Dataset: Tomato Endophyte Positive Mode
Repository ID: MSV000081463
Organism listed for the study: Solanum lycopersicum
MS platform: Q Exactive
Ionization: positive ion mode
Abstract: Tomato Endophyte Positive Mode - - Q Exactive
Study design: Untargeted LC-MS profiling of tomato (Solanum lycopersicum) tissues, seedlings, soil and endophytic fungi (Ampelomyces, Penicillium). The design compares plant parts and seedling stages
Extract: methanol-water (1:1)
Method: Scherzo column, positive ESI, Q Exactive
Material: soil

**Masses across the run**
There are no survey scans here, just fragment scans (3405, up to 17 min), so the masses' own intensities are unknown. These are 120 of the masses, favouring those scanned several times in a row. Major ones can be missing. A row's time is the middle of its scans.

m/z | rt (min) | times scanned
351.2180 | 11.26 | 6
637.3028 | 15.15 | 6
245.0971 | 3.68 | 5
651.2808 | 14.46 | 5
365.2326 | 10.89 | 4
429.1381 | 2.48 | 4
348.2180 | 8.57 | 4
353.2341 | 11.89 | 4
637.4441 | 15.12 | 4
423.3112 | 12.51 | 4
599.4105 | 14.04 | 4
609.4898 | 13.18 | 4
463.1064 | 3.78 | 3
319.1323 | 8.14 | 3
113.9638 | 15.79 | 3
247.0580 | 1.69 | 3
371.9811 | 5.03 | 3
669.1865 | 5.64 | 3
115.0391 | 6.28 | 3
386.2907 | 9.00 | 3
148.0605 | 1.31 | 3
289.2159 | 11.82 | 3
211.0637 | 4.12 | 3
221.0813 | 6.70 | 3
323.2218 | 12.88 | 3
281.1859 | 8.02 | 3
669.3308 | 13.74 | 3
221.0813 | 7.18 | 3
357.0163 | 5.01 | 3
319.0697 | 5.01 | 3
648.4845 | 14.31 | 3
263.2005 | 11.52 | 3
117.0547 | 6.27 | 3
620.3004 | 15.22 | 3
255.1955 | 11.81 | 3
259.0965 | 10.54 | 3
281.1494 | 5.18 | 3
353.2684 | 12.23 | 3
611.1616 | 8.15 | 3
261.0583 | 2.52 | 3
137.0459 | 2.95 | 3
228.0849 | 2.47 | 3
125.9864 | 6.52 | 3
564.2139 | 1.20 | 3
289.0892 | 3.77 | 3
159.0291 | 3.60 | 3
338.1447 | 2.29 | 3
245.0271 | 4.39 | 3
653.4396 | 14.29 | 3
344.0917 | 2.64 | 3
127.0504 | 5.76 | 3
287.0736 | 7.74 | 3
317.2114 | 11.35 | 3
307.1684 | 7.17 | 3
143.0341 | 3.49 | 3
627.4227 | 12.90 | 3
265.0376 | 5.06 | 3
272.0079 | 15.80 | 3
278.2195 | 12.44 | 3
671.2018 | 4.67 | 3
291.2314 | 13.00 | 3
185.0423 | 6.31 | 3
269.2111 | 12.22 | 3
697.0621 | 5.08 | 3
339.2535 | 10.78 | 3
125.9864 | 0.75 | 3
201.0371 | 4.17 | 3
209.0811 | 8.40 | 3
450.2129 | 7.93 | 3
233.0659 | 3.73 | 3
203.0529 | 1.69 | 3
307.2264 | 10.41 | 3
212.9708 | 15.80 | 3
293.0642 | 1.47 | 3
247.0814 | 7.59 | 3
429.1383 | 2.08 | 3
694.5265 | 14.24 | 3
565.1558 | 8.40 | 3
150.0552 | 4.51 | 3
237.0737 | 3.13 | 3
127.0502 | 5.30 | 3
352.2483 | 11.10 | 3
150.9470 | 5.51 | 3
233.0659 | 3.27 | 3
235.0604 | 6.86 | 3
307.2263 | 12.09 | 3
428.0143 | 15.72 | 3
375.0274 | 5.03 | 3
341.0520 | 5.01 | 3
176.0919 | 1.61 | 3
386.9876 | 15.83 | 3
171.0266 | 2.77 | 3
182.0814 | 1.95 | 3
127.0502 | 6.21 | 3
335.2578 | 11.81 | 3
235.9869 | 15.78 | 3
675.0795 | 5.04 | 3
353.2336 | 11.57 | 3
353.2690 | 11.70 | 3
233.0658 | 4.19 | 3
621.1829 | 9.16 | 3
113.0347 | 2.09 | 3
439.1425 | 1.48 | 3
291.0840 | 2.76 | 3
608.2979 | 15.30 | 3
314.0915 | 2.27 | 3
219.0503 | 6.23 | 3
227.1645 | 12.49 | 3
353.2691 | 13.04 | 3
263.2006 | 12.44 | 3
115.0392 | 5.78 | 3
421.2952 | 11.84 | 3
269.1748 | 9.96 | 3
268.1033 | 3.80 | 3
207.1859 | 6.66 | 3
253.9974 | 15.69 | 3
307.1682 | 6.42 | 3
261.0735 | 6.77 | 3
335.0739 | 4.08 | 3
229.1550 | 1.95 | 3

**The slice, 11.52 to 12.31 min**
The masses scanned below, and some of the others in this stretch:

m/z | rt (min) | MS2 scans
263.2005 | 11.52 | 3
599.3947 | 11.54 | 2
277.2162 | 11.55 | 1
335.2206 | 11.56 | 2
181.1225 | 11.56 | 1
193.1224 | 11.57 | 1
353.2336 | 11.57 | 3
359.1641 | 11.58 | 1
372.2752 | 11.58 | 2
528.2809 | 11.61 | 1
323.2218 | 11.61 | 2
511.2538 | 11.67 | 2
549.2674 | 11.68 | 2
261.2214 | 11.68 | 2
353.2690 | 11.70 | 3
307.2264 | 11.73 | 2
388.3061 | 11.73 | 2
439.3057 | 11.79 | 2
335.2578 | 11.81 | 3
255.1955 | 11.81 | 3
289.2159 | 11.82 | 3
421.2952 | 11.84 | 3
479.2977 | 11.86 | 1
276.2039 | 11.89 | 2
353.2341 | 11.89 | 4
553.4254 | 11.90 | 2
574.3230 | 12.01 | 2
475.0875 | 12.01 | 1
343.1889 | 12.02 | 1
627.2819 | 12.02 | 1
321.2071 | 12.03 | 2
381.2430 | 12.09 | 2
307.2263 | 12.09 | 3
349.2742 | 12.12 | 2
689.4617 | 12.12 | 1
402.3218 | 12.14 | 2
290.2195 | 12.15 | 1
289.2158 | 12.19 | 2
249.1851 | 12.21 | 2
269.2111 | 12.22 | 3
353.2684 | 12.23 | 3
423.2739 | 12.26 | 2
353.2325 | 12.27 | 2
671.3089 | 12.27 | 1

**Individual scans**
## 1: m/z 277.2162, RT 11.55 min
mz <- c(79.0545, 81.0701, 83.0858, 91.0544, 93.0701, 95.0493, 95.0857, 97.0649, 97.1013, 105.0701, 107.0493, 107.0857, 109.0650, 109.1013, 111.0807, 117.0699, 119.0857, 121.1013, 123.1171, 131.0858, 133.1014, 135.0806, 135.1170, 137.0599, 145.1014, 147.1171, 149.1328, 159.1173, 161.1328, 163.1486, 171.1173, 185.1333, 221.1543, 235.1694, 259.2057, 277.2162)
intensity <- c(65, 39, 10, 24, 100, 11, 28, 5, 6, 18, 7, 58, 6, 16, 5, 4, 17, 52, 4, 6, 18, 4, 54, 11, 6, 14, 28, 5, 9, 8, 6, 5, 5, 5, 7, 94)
The ion is C18H29O2+. (p = 1.00).
Peak formulas, by exact mass:
  79.0545 C6H7+
  81.0701 C6H9+
  83.0858 C6H11+
  91.0544 C7H7+
  93.0701 C7H9+
  95.0493 C6H7O+
  95.0857 C7H11+
  97.0649 C6H9O+
  97.1013 C7H13+
  105.0701 C8H9+
  107.0493 C7H7O+
  107.0857 C8H11+
  109.0650 C7H9O+
  109.1013 C8H13+
  111.0807 C7H11O+
  117.0699 C9H9+
  119.0857 C9H11+
  121.1013 C9H13+
  123.1171 C9H15+
  131.0858 C10H11+
  133.1014 C10H13+
  135.0806 C9H11O+
  135.1170 C10H15+
  137.0599 C8H9O2+
  145.1014 C11H13+
  147.1171 C11H15+
  149.1328 C11H17+
  159.1173 C12H15+
  161.1328 C12H17+
  163.1486 C12H19+
  221.1543 C14H21O2+ loss of C4H8
  235.1694 C15H23O2+ loss of C3H6
  259.2057 C18H27O+ loss of H2O
  277.2162 C18H29O2+ precursor

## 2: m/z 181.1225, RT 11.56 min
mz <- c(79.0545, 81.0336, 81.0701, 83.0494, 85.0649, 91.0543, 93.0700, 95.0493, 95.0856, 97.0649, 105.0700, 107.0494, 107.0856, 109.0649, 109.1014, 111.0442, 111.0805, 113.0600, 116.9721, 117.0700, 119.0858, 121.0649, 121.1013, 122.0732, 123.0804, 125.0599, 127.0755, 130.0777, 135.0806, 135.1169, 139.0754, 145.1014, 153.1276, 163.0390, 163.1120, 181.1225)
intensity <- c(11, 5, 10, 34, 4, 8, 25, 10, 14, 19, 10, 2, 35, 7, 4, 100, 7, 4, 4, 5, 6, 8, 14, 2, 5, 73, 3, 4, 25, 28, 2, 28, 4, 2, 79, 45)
Likely formula C11H16O2 ([M+H]+, ion C11H17O2+). (p = 0.83).
Peak formulas, by exact mass:
  79.0545 C6H7+
  81.0336 C5H5O+
  81.0701 C6H9+
  83.0494 C5H7O+ loss of C6H10O
  85.0649 C5H9O+ loss of C6H8O
  91.0543 C7H7+ loss of C4H10O2
  93.0700 C7H9+ loss of C4H8O2
  95.0493 C6H7O+ loss of C5H10O
  95.0856 C7H11+ loss of C4H6O2
  97.0649 C6H9O+ loss of C5H8O
  105.0700 C8H9+ loss of C3H8O2
  107.0856 C8H11+ loss of C3H6O2
  109.0649 C7H9O+ loss of C4H8O
  111.0442 C6H7O2+ loss of C5H10
  111.0805 C7H11O+ loss of C4H6O
  117.0700 C9H9+
  119.0858 C9H11+ loss of C2H6O2
  121.0649 C8H9O+ loss of C3H8O
  121.1013 C9H13+ loss of C2H4O2
  123.0804 C8H11O+ loss of C3H6O
  125.0599 C7H9O2+ loss of C4H8
  135.0806 C9H11O+ loss of C2H6O
  135.1169 C10H15+ loss of CH2O2
  145.1014 C11H13+ loss of 2 H2O
  153.1276 C10H17O+ loss of CO
  163.1120 C11H15O+ loss of H2O
  181.1225 C11H17O2+ precursor

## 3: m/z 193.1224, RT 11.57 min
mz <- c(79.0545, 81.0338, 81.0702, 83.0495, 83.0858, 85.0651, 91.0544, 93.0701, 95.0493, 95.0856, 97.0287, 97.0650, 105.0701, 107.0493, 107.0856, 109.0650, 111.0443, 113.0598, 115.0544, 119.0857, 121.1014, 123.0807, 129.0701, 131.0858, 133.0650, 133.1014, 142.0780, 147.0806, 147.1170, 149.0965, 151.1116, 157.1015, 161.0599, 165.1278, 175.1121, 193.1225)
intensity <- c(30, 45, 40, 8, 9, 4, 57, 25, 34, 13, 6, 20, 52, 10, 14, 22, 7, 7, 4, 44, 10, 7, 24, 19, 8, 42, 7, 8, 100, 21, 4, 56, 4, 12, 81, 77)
The ion is C12H17O2+. (p = 1.00).
Peak formulas, by exact mass:
  79.0545 C6H7+
  81.0338 C5H5O+
  81.0702 C6H9+
  83.0495 C5H7O+
  83.0858 C6H11+
  85.0651 C5H9O+
  91.0544 C7H7+
  93.0701 C7H9+
  95.0493 C6H7O+ loss of C6H10O
  95.0856 C7H11+ loss of C5H6O2
  97.0287 C5H5O2+ loss of C7H12
  97.0650 C6H9O+ loss of C6H8O
  105.0701 C8H9+ loss of C4H8O2
  107.0493 C7H7O+ loss of C5H10O
  107.0856 C8H11+ loss of C4H6O2
  109.0650 C7H9O+ loss of C5H8O
  111.0443 C6H7O2+ loss of C6H10
  113.0598 C6H9O2+ loss of C6H8
  115.0544 C9H7+
  119.0857 C9H11+ loss of C3H6O2
  121.1014 C9H13+ loss of C3H4O2
  123.0807 C8H11O+ loss of C4H6O
  129.0701 C10H9+
  131.0858 C10H11+ loss of C2H6O2
  133.0650 C9H9O+ loss of C3H8O
  133.1014 C10H13+ loss of C2H4O2
  147.0806 C10H11O+ loss of C2H6O
  147.1170 C11H15+ loss of CH2O2
  149.0965 C10H13O+ loss of C2H4O
  157.1015 C12H13+ loss of 2 H2O
  165.1278 C11H17O+ loss of CO
  175.1121 C12H15O+ loss of H2O
  193.1225 C12H17O2+ precursor

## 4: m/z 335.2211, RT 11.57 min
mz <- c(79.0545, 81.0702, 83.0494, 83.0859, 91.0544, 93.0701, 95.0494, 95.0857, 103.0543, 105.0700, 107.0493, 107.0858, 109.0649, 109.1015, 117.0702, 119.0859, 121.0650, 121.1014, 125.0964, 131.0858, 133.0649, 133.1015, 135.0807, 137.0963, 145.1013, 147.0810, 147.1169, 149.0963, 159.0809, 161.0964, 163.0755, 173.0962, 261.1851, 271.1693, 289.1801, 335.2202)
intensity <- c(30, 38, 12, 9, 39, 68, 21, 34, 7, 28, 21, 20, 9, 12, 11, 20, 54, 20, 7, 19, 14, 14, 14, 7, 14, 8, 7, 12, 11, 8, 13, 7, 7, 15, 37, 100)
[M+H]+ of C20H30O4. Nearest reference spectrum 7-hydroxy-1,4a-dimethyl-9-oxo-7-propan-2-yl-2,3,4,4b,5,6,10,10a-octahydrophenanthrene-1-carboxylic acid, CC(C)C1(O)C=C2C(=O)CC3C(C)(C(=O)O)CCCC3(C)C2CC1; the fit is partial, so an isomer is as likely. Could also be 1,10a-dihydroxy-4,4,7,11b-tetramethyl-1,2,3,4a,5,6,6a,7,11,11a-decahydronaphtho[2,1-f][1]benzofuran-9-one (CC1C2=CC(=O)OC2(O)CC2C1CCC1C(C)(C)CCC(O)C21C). (Lipids and lipid-like molecules > Prenol lipids).
Peak formulas, by exact mass:
  79.0545 C6H7+
  81.0702 C6H9+
  91.0544 C7H7+
  93.0701 C7H9+
  95.0494 C6H7O+
  95.0857 C7H11+
  105.0700 C8H9+
  107.0493 C7H7O+
  107.0858 C8H11+
  109.0649 C7H9O+
  109.1015 C8H13+
  117.0702 C9H9+
  119.0859 C9H11+
  121.0650 C8H9O+
  121.1014 C9H13+
  131.0858 C10H11+
  133.1015 C10H13+
  135.0807 C9H11O+
  145.1013 C11H13+
  147.0810 C10H11O+
  147.1169 C11H15+
  149.0963 C10H13O+
  159.0809 C11H11O+
  161.0964 C11H13O+
  335.2202 C20H31O4+ precursor

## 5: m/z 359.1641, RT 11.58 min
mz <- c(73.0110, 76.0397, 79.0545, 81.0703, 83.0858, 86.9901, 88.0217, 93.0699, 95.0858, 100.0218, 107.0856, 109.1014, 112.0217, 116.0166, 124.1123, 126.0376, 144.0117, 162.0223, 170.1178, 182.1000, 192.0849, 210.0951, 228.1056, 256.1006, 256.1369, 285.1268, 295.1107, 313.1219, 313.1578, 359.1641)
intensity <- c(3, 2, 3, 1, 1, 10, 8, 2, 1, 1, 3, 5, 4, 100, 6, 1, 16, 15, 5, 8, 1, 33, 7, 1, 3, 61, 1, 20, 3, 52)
Likely formula C16H26N2O5S ([M+H]+, ion C16H27N2O5S+). (p = 0.93). Likely class: Carboxylic acids and derivatives.
Peak formulas, by exact mass:
  86.9901 C3H3OS+
  88.0217 C3H6NS+
  109.1014 C8H13+
  116.0166 C4H6NOS+
  124.1123 C8H14N+
  144.0117 C5H6NO2S+
  162.0223 C5H8NO3S+
  170.1178 C9H16NO2+
  182.1000 C10H16NS+
  210.0951 C11H16NOS+
  228.1056 C11H18NO2S+
  285.1268 C13H21N2O3S+ loss of C3H6O2
  313.1219 C14H21N2O4S+ loss of C2H6O
  359.1641 C16H27N2O5S+ precursor

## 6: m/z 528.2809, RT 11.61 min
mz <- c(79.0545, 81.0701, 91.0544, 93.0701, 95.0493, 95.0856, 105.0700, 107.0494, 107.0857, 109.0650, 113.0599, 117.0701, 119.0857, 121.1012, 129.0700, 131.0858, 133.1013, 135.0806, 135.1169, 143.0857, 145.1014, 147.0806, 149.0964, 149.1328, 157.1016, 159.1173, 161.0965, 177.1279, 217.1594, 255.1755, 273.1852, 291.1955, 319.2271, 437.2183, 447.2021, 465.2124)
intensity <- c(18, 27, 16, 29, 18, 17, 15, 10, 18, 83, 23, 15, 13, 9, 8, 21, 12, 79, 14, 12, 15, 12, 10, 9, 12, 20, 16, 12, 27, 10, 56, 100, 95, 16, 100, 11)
Likely formula C26H38O10 ([M+NH4]+, ion C26H42NO10+). (p = 0.99).
Peak formulas, by exact mass:
  79.0545 C6H7+
  81.0701 C6H9+
  91.0544 C7H7+
  93.0701 C7H9+
  95.0493 C6H7O+
  95.0856 C7H11+
  105.0700 C8H9+
  107.0494 C7H7O+
  107.0857 C8H11+
  109.0650 C7H9O+
  113.0599 C6H9O2+
  117.0701 C9H9+
  119.0857 C9H11+
  121.1012 C9H13+
  129.0700 C10H9+
  131.0858 C10H11+
  133.1013 C10H13+
  135.0806 C9H11O+
  135.1169 C10H15+
  143.0857 C11H11+
  145.1014 C11H13+
  147.0806 C10H11O+
  149.0964 C10H13O+
  149.1328 C11H17+
  157.1016 C12H13+
  159.1173 C12H15+
  161.0965 C11H13O+
  177.1279 C12H17O+
  217.1594 C15H21O+
  255.1755 C18H23O+
  273.1852 C18H25O2+
  291.1955 C18H27O3+
  319.2271 C20H31O3+
  437.2183 C23H33O8+ loss of C3H9NO2
  447.2021 C24H31O8+
  465.2124 C24H33O9+

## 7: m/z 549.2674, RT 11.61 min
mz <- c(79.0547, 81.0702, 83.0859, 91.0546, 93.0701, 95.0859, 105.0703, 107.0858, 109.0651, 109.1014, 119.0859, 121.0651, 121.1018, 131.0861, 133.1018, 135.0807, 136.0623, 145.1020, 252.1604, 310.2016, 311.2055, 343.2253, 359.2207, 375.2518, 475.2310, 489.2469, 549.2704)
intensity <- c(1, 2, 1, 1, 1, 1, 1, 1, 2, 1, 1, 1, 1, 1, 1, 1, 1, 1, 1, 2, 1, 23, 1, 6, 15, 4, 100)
Likely formula C27H42O10 ([M+Na]+, ion C27H42NaO10+). (p = 0.90).
Peak formulas, by exact mass:
  81.0702 C6H9+
  93.0701 C7H9+
  95.0859 C7H11+
  105.0703 C8H9+
  107.0858 C8H11+
  109.0651 C7H9O+
  121.0651 C8H9O+
  133.1018 C10H13+
  135.0807 C9H11O+
  311.2055 C14H31O7+
  343.2253 C20H32NaO3+
  375.2518 C21H36NaO4+
  475.2310 C24H36NaO8+ loss of C3H6O2
  489.2469 C25H38NaO8+ loss of C2H4O2
  549.2704 C27H42NaO10+ precursor

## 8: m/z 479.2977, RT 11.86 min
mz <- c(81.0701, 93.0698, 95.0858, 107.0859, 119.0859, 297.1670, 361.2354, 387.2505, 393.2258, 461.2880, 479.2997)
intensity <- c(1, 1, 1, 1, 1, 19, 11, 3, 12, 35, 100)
Likely formula C25H44O7 ([M+Na]+, ion C25H44NaO7+). (p = 0.98).
Peak formulas, by exact mass:
  81.0701 C6H9+
  297.1670 C14H26NaO5+
  361.2354 C20H34NaO4+
  387.2505 C22H36NaO4+ loss of C3H8O3
  393.2258 C20H34NaO6+ loss of C5H10O
  461.2880 C25H42NaO6+ loss of H2O
  479.2997 C25H44NaO7+ precursor

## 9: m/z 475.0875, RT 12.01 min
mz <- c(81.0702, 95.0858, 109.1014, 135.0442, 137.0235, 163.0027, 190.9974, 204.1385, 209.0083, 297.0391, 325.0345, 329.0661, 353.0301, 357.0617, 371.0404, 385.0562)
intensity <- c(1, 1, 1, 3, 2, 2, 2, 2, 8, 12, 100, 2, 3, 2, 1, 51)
The ion is C22H19O12+. (p = 0.97).
Peak formulas, by exact mass:
  209.0083 C9H5O6+
  297.0391 C16H9O6+
  325.0345 C17H9O7+
  385.0562 C19H13O9+ loss of C3H6O3

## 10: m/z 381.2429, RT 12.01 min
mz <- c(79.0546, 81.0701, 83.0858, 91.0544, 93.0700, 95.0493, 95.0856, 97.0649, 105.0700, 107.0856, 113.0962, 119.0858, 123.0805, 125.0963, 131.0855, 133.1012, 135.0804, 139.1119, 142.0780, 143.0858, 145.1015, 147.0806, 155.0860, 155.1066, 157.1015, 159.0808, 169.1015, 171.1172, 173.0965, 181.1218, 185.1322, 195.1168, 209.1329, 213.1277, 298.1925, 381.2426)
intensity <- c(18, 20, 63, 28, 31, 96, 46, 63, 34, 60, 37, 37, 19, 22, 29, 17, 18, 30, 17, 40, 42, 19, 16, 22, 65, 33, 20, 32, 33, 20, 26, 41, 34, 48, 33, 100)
The ion is C25H33O3+. (p = 0.98).
Peak formulas, by exact mass:
  79.0546 C6H7+
  81.0701 C6H9+
  83.0858 C6H11+
  91.0544 C7H7+
  93.0700 C7H9+
  95.0493 C6H7O+
  95.0856 C7H11+
  97.0649 C6H9O+
  105.0700 C8H9+
  107.0856 C8H11+
  113.0962 C7H13O+
  119.0858 C9H11+
  123.0805 C8H11O+
  125.0963 C8H13O+
  131.0855 C10H11+
  133.1012 C10H13+
  135.0804 C9H11O+
  139.1119 C9H15O+
  142.0780 C11H10+•
  143.0858 C11H11+
  145.1015 C11H13+
  147.0806 C10H11O+
  155.0860 C12H11+
  155.1066 C9H15O2+
  157.1015 C12H13+
  159.0808 C11H11O+
  169.1015 C13H13+
  171.1172 C13H15+
  173.0965 C12H13O+
  181.1218 C11H17O2+
  185.1322 C14H17+
  195.1168 C15H15+
  209.1329 C16H17+
  213.1277 C15H17O+
  298.1925 C20H26O2+•
  381.2426 C25H33O3+ precursor

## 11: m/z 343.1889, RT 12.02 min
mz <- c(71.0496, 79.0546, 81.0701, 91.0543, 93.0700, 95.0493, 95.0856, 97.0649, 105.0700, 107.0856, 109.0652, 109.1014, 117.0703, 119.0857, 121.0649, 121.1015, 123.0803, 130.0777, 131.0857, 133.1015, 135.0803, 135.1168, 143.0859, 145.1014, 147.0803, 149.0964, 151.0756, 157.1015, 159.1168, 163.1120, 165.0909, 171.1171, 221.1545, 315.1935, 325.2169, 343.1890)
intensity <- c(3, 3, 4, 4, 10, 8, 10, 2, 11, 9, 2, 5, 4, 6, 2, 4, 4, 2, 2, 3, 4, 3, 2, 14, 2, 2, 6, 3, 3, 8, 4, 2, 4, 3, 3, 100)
The ion is C19H28NaO4+. Another ion of the same compound would help confirm this. (p = 0.97).
Peak formulas, by exact mass:
  71.0496 C4H7O+
  79.0546 C6H7+
  81.0701 C6H9+
  91.0543 C7H7+
  93.0700 C7H9+
  95.0493 C6H7O+
  95.0856 C7H11+
  97.0649 C6H9O+
  105.0700 C8H9+
  107.0856 C8H11+
  109.0652 C7H9O+
  109.1014 C8H13+
  117.0703 C9H9+
  119.0857 C9H11+
  121.0649 C8H9O+
  121.1015 C9H13+
  123.0803 C8H11O+
  130.0777 C10H10+•
  131.0857 C10H11+
  133.1015 C10H13+
  135.0803 C9H11O+
  135.1168 C10H15+
  143.0859 C11H11+
  145.1014 C11H13+
  147.0803 C10H11O+
  149.0964 C10H13O+
  151.0756 C9H11O2+
  157.1015 C12H13+
  159.1168 C12H15+
  163.1120 C11H15O+
  165.0909 C10H13O2+
  171.1171 C13H15+
  221.1545 C14H21O2+
  315.1935 C18H28NaO3+ loss of CO
  343.1890 C19H28NaO4+ precursor

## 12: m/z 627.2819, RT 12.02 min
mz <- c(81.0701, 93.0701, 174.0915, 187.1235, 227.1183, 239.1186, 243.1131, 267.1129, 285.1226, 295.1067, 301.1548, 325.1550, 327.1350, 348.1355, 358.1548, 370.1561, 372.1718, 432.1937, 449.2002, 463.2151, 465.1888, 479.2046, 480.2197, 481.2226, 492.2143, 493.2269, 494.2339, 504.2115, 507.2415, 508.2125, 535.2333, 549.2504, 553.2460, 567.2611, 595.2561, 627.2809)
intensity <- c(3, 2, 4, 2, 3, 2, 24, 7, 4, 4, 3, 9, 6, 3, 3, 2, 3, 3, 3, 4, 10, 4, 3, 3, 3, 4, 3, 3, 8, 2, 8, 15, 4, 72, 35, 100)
Likely formula C35H38N4O7 ([M+H]+, ion C35H39N4O7+). (p = 0.98). Likely class: Tetrapyrroles and derivatives.
Peak formulas, by exact mass:
  174.0915 C11H12NO+
  243.1131 C14H15N2O2+
  267.1129 C16H15N2O2+
  285.1226 C16H17N2O3+
  325.1550 C19H21N2O3+
  327.1350 C18H19N2O4+
  348.1355 C20H18N3O3+
  372.1718 C23H22N3O2+
  449.2002 C33H25N2+
  465.1888 C25H27N3O6+•
  492.2143 C27H30N3O6+
  504.2115 C28H30N3O6+
  535.2333 C32H31N4O4+ loss of C3H8O3
  549.2504 C33H33N4O4+ loss of C2H6O3
  553.2460 C32H33N4O5+ loss of C3H6O2
  567.2611 C33H35N4O5+ loss of C2H4O2
  595.2561 C34H35N4O6+ loss of CH4O
  627.2809 C35H39N4O7+ precursor
Chance of each structure for C35H38N4O7 [M+H]+:
  C=CC1=C(C)C(=CC2=NC(=C3c4[nH]c(Cc5[nH]c(C=O)c(C)c5CC)c(C)c4C(=O)C3C(=O)OC)C(CCC(=O)O)C2C)NC1=O 11%
  none of these 89%

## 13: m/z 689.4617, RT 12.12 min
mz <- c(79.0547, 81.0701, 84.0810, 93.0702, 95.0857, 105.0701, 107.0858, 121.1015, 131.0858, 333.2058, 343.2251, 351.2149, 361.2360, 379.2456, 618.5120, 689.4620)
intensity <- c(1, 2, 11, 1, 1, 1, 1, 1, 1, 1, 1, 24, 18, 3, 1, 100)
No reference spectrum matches. No confident formula. By mass alone: 105.0701 C8H9+, 93.0702 C7H9+, 84.0810 C5H10N+, 81.0701 C6H9+, 79.0547 C6H7+.

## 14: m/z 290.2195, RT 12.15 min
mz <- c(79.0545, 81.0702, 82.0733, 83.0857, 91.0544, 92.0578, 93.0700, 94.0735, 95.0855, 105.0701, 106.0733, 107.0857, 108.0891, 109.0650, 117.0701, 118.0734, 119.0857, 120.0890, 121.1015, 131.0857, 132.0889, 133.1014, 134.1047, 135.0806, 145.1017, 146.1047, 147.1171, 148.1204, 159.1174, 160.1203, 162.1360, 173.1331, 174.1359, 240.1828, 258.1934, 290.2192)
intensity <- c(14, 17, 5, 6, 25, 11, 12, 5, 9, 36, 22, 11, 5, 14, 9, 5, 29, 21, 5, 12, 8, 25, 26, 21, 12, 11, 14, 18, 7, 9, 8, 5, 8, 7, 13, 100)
The ion is C19H29O2+. The selected precursor is its M+1 isotope peak. (p = 0.97)

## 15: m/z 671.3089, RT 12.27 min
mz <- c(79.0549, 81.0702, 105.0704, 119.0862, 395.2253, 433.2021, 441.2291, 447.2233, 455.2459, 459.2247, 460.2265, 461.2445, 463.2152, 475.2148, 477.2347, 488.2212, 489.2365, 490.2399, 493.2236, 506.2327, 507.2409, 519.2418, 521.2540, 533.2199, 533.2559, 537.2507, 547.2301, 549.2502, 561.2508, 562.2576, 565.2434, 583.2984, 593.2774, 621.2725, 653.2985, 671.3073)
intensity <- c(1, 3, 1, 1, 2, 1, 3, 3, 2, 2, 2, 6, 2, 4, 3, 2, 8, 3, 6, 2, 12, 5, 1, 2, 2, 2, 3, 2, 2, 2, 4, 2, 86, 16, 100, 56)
Ion formula probably C37H43N4O8+. (p = 0.65).
Peak formulas, by exact mass:
  461.2445 C28H33N2O4+
  593.2774 C35H37N4O5+ loss of C2H6O3
  621.2725 C36H37N4O6+
  653.2985 C37H41N4O7+ loss of H2O
  671.3073 C37H43N4O8+ precursor

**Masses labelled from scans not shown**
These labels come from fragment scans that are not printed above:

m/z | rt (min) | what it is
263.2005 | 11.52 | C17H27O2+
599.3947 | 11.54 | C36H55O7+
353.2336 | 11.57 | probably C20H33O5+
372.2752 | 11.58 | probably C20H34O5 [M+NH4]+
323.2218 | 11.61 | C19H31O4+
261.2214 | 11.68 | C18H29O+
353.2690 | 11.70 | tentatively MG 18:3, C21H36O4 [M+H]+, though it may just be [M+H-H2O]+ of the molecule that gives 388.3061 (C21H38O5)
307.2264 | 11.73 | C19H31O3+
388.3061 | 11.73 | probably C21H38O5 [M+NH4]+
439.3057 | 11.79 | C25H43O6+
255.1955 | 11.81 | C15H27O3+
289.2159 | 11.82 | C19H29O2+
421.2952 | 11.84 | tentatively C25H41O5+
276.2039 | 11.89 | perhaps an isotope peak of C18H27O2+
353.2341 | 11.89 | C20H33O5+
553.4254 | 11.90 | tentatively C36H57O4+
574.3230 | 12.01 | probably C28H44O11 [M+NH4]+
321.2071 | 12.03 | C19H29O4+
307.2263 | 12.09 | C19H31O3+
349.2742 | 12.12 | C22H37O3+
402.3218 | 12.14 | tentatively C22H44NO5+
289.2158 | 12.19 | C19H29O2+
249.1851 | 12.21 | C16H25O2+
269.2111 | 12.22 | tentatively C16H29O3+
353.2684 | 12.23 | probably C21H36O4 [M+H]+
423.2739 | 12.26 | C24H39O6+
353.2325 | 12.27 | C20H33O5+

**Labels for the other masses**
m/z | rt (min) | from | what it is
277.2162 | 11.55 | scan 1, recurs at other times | C18H29O2+ (perhaps background, or a peak's tail)
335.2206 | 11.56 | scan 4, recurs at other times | tentatively 7-hydroxy-1,4a-dimethyl-9-oxo-7-propan-2-yl-2,3,4,4b,5,6,10,10a-octahydrophenanthrene-1-carboxylic acid or an isomer, C20H30O4 [M+H]+ (perhaps background, or a peak's tail)
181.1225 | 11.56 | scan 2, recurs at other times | probably C11H16O2 [M+H]+ (perhaps background, or a peak's tail)
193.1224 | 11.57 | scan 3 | C12H17O2+
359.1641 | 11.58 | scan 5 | probably C16H26N2O5S [M+H]+
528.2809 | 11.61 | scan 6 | probably C26H38O10 [M+NH4]+
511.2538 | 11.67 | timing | probably [M+H]+ of the molecule that gives 528.2809 (C26H38O10)
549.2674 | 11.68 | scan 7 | probably C27H42O10 [M+Na]+
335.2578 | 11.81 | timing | probably [M+H-2H2O]+ of the molecule that gives 388.3061 (C21H38O5)
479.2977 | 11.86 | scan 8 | probably C25H44O7 [M+Na]+
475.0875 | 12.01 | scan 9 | C22H19O12+
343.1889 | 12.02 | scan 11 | probably C19H28NaO4+
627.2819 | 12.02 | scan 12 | probably C35H38N4O7 [M+H]+
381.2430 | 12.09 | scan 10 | C25H33O3+
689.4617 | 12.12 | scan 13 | unassigned
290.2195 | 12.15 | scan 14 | perhaps an isotope peak of C19H29O2+
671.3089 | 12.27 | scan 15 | tentatively C37H43N4O8+

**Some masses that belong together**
- At 11.61 min, 2 masses probably come from one molecule, C26H38O10: 528.2809 [M+NH4]+ and 511.2538 [M+H]+.
- At 11.73 min, 2 masses probably come from one molecule, C21H38O5: 388.3061 [M+NH4]+ and 335.2578 [M+H-2H2O]+.